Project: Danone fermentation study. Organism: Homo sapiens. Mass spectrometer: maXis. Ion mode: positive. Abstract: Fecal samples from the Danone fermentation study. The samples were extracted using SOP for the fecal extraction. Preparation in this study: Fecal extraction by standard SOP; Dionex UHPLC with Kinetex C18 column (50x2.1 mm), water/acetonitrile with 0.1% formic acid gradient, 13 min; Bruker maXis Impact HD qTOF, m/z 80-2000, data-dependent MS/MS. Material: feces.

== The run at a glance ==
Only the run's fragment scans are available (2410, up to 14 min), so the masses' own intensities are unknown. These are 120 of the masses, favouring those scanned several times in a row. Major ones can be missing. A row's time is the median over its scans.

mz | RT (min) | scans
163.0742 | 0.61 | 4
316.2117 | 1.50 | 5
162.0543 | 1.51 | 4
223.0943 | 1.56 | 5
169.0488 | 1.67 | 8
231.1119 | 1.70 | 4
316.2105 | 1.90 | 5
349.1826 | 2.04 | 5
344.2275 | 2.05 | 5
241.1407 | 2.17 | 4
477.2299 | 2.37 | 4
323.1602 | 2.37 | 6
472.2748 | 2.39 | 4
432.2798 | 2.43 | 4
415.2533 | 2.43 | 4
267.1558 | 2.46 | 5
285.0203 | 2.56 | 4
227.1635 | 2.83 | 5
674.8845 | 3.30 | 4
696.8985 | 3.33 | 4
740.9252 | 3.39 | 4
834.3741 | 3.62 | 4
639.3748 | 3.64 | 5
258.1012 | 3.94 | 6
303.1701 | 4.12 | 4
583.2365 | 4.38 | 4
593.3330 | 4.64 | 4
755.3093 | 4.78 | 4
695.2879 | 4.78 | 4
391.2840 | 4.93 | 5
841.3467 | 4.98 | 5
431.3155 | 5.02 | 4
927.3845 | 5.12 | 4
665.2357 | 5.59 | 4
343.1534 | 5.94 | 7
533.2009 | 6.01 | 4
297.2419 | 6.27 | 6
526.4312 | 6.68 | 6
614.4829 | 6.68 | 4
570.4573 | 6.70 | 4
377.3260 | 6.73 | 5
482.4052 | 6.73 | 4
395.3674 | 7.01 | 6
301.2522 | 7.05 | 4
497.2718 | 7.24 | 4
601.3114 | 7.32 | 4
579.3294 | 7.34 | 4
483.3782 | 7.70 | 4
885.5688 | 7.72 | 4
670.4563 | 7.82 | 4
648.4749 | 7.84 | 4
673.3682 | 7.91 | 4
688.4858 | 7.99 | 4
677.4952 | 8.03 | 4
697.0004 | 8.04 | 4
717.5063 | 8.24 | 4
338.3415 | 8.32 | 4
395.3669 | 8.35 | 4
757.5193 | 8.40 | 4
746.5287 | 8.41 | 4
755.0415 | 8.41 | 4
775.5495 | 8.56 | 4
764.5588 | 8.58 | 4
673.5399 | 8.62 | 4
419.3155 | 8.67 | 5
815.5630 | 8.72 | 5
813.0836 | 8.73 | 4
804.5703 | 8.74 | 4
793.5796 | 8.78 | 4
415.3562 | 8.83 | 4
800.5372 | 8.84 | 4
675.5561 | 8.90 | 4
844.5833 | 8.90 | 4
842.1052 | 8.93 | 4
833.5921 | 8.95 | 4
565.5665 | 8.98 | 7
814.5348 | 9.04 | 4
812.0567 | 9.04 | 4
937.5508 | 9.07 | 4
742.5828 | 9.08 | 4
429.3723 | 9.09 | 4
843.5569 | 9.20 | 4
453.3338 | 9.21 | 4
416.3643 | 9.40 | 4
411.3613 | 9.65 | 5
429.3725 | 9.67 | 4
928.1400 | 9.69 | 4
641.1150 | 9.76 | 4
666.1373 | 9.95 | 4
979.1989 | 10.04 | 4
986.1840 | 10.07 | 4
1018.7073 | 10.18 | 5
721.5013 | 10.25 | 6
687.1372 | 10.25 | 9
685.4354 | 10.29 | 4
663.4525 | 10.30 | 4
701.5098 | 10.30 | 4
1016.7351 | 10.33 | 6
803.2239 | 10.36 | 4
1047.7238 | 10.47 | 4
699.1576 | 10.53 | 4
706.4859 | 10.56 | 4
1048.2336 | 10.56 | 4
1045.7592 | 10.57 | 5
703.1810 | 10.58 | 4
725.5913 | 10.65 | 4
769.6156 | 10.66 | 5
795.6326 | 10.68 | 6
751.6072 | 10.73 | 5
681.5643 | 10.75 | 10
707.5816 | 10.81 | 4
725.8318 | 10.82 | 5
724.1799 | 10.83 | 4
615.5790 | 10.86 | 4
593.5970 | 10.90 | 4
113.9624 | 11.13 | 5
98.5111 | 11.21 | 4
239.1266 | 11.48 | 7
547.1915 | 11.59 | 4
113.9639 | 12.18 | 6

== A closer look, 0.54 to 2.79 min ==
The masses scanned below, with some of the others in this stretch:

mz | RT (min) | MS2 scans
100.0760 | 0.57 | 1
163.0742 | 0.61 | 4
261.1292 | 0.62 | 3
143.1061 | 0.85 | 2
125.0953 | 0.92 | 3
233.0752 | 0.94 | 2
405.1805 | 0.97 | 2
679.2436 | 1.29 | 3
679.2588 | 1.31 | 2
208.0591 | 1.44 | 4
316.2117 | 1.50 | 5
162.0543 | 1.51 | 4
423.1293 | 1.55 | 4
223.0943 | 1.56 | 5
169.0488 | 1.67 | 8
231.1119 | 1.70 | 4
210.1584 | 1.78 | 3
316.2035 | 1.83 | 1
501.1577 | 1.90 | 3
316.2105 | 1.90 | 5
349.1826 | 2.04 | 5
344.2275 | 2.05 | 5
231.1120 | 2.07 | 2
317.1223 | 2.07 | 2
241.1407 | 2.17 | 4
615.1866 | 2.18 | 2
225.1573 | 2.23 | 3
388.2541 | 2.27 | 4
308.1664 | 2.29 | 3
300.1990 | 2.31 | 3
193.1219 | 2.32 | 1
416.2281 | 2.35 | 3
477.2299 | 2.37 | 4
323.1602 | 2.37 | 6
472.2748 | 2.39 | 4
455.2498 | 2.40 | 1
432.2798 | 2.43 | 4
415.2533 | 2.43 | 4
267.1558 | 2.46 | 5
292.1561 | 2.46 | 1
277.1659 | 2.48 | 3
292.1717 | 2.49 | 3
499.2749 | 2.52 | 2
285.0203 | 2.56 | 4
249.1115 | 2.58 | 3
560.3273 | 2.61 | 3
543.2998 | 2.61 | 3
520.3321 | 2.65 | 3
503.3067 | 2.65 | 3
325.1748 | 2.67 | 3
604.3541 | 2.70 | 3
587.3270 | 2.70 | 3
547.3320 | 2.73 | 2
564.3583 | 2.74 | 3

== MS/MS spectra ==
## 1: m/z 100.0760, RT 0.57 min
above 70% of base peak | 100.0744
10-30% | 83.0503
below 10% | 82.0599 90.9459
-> Best ion formula, uncertain: C5H10NO+. A better scan would help confirm this.

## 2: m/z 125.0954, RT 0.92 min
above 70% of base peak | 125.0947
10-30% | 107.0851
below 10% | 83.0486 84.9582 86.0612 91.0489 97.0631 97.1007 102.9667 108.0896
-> Composition C8H13O+; not identified further. A better scan would help confirm this.

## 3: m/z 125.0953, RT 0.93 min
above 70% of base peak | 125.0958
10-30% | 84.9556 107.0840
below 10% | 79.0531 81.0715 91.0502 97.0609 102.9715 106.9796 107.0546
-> Composition C8H13O+; not identified further. A better scan would help confirm this.

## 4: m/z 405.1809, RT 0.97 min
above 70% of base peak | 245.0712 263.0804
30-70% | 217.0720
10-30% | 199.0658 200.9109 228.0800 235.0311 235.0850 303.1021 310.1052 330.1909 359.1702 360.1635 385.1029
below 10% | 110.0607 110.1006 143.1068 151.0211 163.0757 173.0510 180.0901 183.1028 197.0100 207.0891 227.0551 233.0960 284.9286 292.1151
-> Best ion formula, uncertain: C24H25N2O4+. A better scan would help confirm this. (p = 0.77).
Fragment ions: 110.0607 C6H8NO+ | 143.1068 C8H15O2+ | 163.0757 C10H11O2+ | 217.0720 C12H11NO3+• | 228.0800 C17H10N+ | 233.0960 C17H13O+ | 235.0850 C15H11N2O+ | 245.0712 C16H9N2O+ | 263.0804 C16H11N2O2+ | 303.1021 C20H15O3+

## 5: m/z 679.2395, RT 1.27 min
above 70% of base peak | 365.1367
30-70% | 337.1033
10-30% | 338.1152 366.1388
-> Best ion formula, uncertain: C35H35N8O5S+. A better scan would help confirm this. (p = 0.72).
Chance of each structure for C35H34N8O5S [M+H]+: [C-]#[N+]C(=Cc1cc2c(s1)-c1ccc(N(C)CCOC(=O)NCc3ccc(COc4nc(N)nc5nc[nH]c45)cc3)cc1C2(C)C)C(=O)OC: 0.20 | COC(=O)C(C#N)=Cc1cc2c(s1)-c1ccc(N(C)CCOC(=O)NCc3ccc(COc4nc(N)nc5nc[nH]c45)cc3)cc1C2(C)C: 0.09 | other: 0.71

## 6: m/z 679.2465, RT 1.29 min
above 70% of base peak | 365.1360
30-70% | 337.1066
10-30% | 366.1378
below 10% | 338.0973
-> Best ion formula, uncertain: C35H35N8O5S+. A better scan would help confirm this. (p = 0.72).
Chance of each structure for C35H34N8O5S [M+H]+: [C-]#[N+]C(=Cc1cc2c(s1)-c1ccc(N(C)CCOC(=O)NCc3ccc(COc4nc(N)nc5nc[nH]c45)cc3)cc1C2(C)C)C(=O)OC: 0.20 | COC(=O)C(C#N)=Cc1cc2c(s1)-c1ccc(N(C)CCOC(=O)NCc3ccc(COc4nc(N)nc5nc[nH]c45)cc3)cc1C2(C)C: 0.09 | other: 0.71

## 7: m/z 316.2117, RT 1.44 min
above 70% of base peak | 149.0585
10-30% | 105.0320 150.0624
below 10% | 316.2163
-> Composition C16H30NO5+; not identified further. A better scan would help confirm this.

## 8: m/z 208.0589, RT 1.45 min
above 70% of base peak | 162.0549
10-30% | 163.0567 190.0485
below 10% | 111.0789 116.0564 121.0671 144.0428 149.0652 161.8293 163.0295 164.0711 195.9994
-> Ion C10H10NO4+, likely [M+H]+ of C10H9NO4; structure open. A better scan would help confirm this. (p = 0.86).
Fragment ions: 162.0549 C9H8NO2+ (CH2O2 lost) | 164.0711 C9H10NO2+ (CO2 lost)
Chance of each structure for C10H9NO4 [M+H]+: 2-(6-hydroxy-2-oxo-1,3-dihydroindol-3-yl)acetic acid, O=C(O)CC1C(=O)Nc2cc(O)ccc21: 0.06 | 2-(7-hydroxy-2-oxo-1,3-dihydroindol-3-yl)acetic acid, O=C(O)CC1C(=O)Nc2c(O)cccc21: 0.06 | 2-(5-hydroxy-2-oxo-1,3-dihydroindol-3-yl)acetic acid, O=C(O)CC1C(=O)Nc2ccc(O)cc21 (in silico): 0.04 | other: 0.84

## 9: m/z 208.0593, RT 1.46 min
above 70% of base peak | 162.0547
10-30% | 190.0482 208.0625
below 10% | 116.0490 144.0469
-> Ion C10H10NO4+, likely [M+H]+ of C10H9NO4; structure open. A better scan would help confirm this. (p = 0.87).
Fragment ions: 116.0490 C8H6N+ (C2H4O4 lost) | 162.0547 C9H8NO2+ (CH2O2 lost) | 208.0625 C10H10NO4+ (precursor)

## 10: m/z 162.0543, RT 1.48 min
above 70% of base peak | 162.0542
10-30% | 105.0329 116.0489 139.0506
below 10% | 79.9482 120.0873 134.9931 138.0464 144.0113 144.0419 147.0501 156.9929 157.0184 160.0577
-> Ion C9H8NO2+, likely [M+H]+ of C9H7NO2; structure open.

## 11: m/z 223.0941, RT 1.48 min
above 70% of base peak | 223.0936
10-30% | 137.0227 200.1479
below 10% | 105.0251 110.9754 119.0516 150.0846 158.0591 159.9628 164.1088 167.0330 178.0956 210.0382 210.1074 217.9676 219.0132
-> Best ion formula, uncertain: C10H16NaO4+. A better scan would help confirm this.

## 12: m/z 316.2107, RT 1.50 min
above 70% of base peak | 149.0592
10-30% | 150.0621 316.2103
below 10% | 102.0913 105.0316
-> Best ion formula, uncertain: C16H30NO5+. A better scan would help confirm this. (p = 0.88).
Fragment ions: 102.0913 C5H12NO+ | 149.0592 C9H9O2+ | 316.2103 C16H30NO5+ (precursor)

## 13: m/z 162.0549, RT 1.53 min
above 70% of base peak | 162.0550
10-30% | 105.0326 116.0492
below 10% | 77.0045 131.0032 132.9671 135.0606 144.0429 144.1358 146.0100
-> Ion C9H8NO2+, likely [M+H]+ of C9H7NO2; structure open.

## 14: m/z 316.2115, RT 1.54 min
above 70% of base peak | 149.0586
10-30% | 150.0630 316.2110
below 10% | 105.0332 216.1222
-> Composition C16H30NO5+; not identified further. A better scan would help confirm this. (p = 0.95).
Fragment ions: 105.0332 C7H5O+ | 149.0586 C9H9O2+ | 216.1222 C10H18NO4+ | 316.2110 C16H30NO5+ (precursor)

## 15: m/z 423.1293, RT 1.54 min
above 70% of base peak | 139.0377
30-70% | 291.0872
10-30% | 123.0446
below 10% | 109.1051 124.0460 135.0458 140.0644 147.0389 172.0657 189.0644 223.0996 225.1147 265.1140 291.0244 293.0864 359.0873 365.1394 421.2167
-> Composition C20H23O10+; not identified further.

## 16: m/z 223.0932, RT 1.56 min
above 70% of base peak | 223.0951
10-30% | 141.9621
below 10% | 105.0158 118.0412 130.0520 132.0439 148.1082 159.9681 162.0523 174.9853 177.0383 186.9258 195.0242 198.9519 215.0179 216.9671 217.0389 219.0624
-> Best ion formula, uncertain: C10H16NaO4+. A better scan would help confirm this.

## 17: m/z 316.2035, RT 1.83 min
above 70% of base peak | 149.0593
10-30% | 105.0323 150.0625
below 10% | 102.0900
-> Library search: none. Ranked ion formulas (unconfirmed): C16H31NO3P+ 0.15.

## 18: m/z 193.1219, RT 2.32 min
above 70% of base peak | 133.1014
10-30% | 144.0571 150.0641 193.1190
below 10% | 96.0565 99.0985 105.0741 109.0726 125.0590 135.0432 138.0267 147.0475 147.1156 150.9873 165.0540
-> Composition C12H17O2+; not identified further. This ion alone may not settle the call. (p = 0.95).
Fragment ions: 125.0590 C7H9O2+ (C5H8 lost) | 133.1014 C10H13+ (C2H4O2 lost) | 135.0432 C8H7O2+ (C4H10 lost) | 147.1156 C11H15+ (CH2O2 lost)

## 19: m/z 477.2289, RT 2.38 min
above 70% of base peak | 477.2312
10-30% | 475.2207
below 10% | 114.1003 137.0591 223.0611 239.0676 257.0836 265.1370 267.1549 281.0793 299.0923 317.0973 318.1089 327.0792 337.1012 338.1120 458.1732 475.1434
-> Best ion formula, uncertain: C29H34ClN2O2+.

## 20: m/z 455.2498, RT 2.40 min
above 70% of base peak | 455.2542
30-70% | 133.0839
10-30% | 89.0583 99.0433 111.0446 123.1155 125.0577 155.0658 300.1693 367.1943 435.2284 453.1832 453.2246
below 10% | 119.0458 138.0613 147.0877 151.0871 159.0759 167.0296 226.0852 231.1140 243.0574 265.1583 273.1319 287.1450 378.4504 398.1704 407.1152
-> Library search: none. Formula: undetermined. Fragments with one fitting formula: 159.0759 C6H11N2O3+, 111.0446 C6H7O2+.

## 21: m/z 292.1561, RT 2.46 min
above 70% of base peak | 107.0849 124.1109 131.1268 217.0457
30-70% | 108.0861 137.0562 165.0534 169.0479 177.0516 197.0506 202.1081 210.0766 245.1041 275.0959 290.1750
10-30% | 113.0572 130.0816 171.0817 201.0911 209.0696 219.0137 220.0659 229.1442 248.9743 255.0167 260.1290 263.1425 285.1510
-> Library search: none. Formula: undetermined. Neutral losses: CH4O to 260.1290. Fragments with one fitting formula: 107.0849 C8H11+.

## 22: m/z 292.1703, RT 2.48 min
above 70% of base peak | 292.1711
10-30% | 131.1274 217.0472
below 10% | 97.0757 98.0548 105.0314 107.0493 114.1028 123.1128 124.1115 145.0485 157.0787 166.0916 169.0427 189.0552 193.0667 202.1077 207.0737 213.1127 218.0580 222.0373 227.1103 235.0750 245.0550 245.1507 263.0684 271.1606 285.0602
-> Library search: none. Formula: undetermined. Fragments with one fitting formula: 124.1115 C8H14N+, 107.0493 C7H7O+, 97.0757 C5H9N2+.

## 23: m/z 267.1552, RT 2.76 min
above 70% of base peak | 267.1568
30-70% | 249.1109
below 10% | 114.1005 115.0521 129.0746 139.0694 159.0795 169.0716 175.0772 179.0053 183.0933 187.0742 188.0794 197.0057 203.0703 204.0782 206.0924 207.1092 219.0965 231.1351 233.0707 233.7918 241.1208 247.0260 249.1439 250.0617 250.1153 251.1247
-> Best ion formula, uncertain: C13H24NaO4+. A better scan would help confirm this.

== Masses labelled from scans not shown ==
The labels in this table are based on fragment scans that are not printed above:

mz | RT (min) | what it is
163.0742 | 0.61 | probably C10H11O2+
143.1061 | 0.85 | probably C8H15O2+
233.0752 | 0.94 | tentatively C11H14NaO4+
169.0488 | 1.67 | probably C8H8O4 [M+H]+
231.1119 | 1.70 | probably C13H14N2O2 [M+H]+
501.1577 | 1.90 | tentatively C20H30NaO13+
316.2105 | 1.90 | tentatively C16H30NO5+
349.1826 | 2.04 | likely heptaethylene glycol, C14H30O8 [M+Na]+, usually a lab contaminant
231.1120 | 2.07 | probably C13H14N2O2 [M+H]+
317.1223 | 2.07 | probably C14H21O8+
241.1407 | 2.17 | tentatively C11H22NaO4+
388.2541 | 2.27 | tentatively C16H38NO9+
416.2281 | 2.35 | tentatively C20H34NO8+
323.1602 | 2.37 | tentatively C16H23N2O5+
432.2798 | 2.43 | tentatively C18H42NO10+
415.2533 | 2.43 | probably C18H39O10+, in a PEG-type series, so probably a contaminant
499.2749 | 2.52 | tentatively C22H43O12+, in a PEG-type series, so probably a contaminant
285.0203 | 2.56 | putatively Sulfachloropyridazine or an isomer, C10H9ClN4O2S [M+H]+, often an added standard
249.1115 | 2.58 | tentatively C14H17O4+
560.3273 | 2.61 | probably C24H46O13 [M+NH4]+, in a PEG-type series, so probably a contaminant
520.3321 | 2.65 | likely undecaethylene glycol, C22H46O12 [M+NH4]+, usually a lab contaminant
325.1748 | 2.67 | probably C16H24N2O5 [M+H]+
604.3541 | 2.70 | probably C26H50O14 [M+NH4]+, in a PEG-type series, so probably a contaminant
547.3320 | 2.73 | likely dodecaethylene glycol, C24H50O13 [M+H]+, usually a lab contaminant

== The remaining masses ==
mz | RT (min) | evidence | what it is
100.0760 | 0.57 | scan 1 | tentatively C5H10NO+
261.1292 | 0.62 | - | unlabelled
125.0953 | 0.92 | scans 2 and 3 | probably C8H13O+
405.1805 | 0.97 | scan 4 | tentatively C24H25N2O4+
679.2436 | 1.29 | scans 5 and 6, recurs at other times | tentatively C35H35N8O5S+ (perhaps background, or a peak's tail)
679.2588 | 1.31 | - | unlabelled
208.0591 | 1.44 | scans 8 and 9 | probably C10H9NO4 [M+H]+
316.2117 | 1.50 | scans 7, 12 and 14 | probably C16H30NO5+
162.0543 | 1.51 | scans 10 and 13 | probably C9H7NO2 [M+H]+
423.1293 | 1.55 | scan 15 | probably C20H23O10+
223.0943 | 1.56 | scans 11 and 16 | tentatively C10H16NaO4+
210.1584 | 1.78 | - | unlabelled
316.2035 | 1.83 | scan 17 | unlabelled
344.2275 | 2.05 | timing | probably [M+NH4]+ of the molecule that gives 349.1826 (likely heptaethylene glycol), usually a lab contaminant
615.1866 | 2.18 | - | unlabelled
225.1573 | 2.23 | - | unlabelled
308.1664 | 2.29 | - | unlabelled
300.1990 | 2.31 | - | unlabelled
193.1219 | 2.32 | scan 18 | probably C12H17O2+
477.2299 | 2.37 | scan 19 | tentatively C29H34ClN2O2+
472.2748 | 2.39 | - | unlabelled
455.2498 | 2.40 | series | probably a PEG-type polymer or detergent, in a series 44.026 Da apart in neutral mass
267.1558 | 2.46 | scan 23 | tentatively C13H24NaO4+
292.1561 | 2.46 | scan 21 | unlabelled
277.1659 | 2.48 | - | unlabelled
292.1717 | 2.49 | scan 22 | unlabelled
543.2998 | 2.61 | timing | probably [M+H]+ of the molecule that gives 560.3273 (C24H46O13), in a PEG-type series, so probably a contaminant
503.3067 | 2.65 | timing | probably [M+H]+ of the molecule that gives 520.3321 (likely undecaethylene glycol), usually a lab contaminant
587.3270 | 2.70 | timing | probably [M+H]+ of the molecule that gives 604.3541 (C26H50O14), in a PEG-type series, so probably a contaminant
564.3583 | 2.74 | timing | probably [M+NH4]+ of the molecule that gives 547.3320 (likely dodecaethylene glycol), usually a lab contaminant

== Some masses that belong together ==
- At 2.04 min, 2 masses probably come from one molecule, likely heptaethylene glycol (C14H30O8), usually a lab contaminant: 349.1826 [M+Na]+ and 344.2275 [M+NH4]+.
- At 2.61 min, 2 masses probably come from one molecule, C24H46O13, in a PEG-type series, so probably a contaminant: 560.3273 [M+NH4]+ and 543.2998 [M+H]+.
- At 2.65 min, 2 masses probably come from one molecule, likely undecaethylene glycol (C22H46O12), usually a lab contaminant: 520.3321 [M+NH4]+ and 503.3067 [M+H]+.
- At 2.70 min, 2 masses probably come from one molecule, C26H50O14, in a PEG-type series, so probably a contaminant: 604.3541 [M+NH4]+ and 587.3270 [M+H]+.
- At 2.73 min, 2 masses probably come from one molecule, likely dodecaethylene glycol (C24H50O13), usually a lab contaminant: 547.3320 [M+H]+ and 564.3583 [M+NH4]+.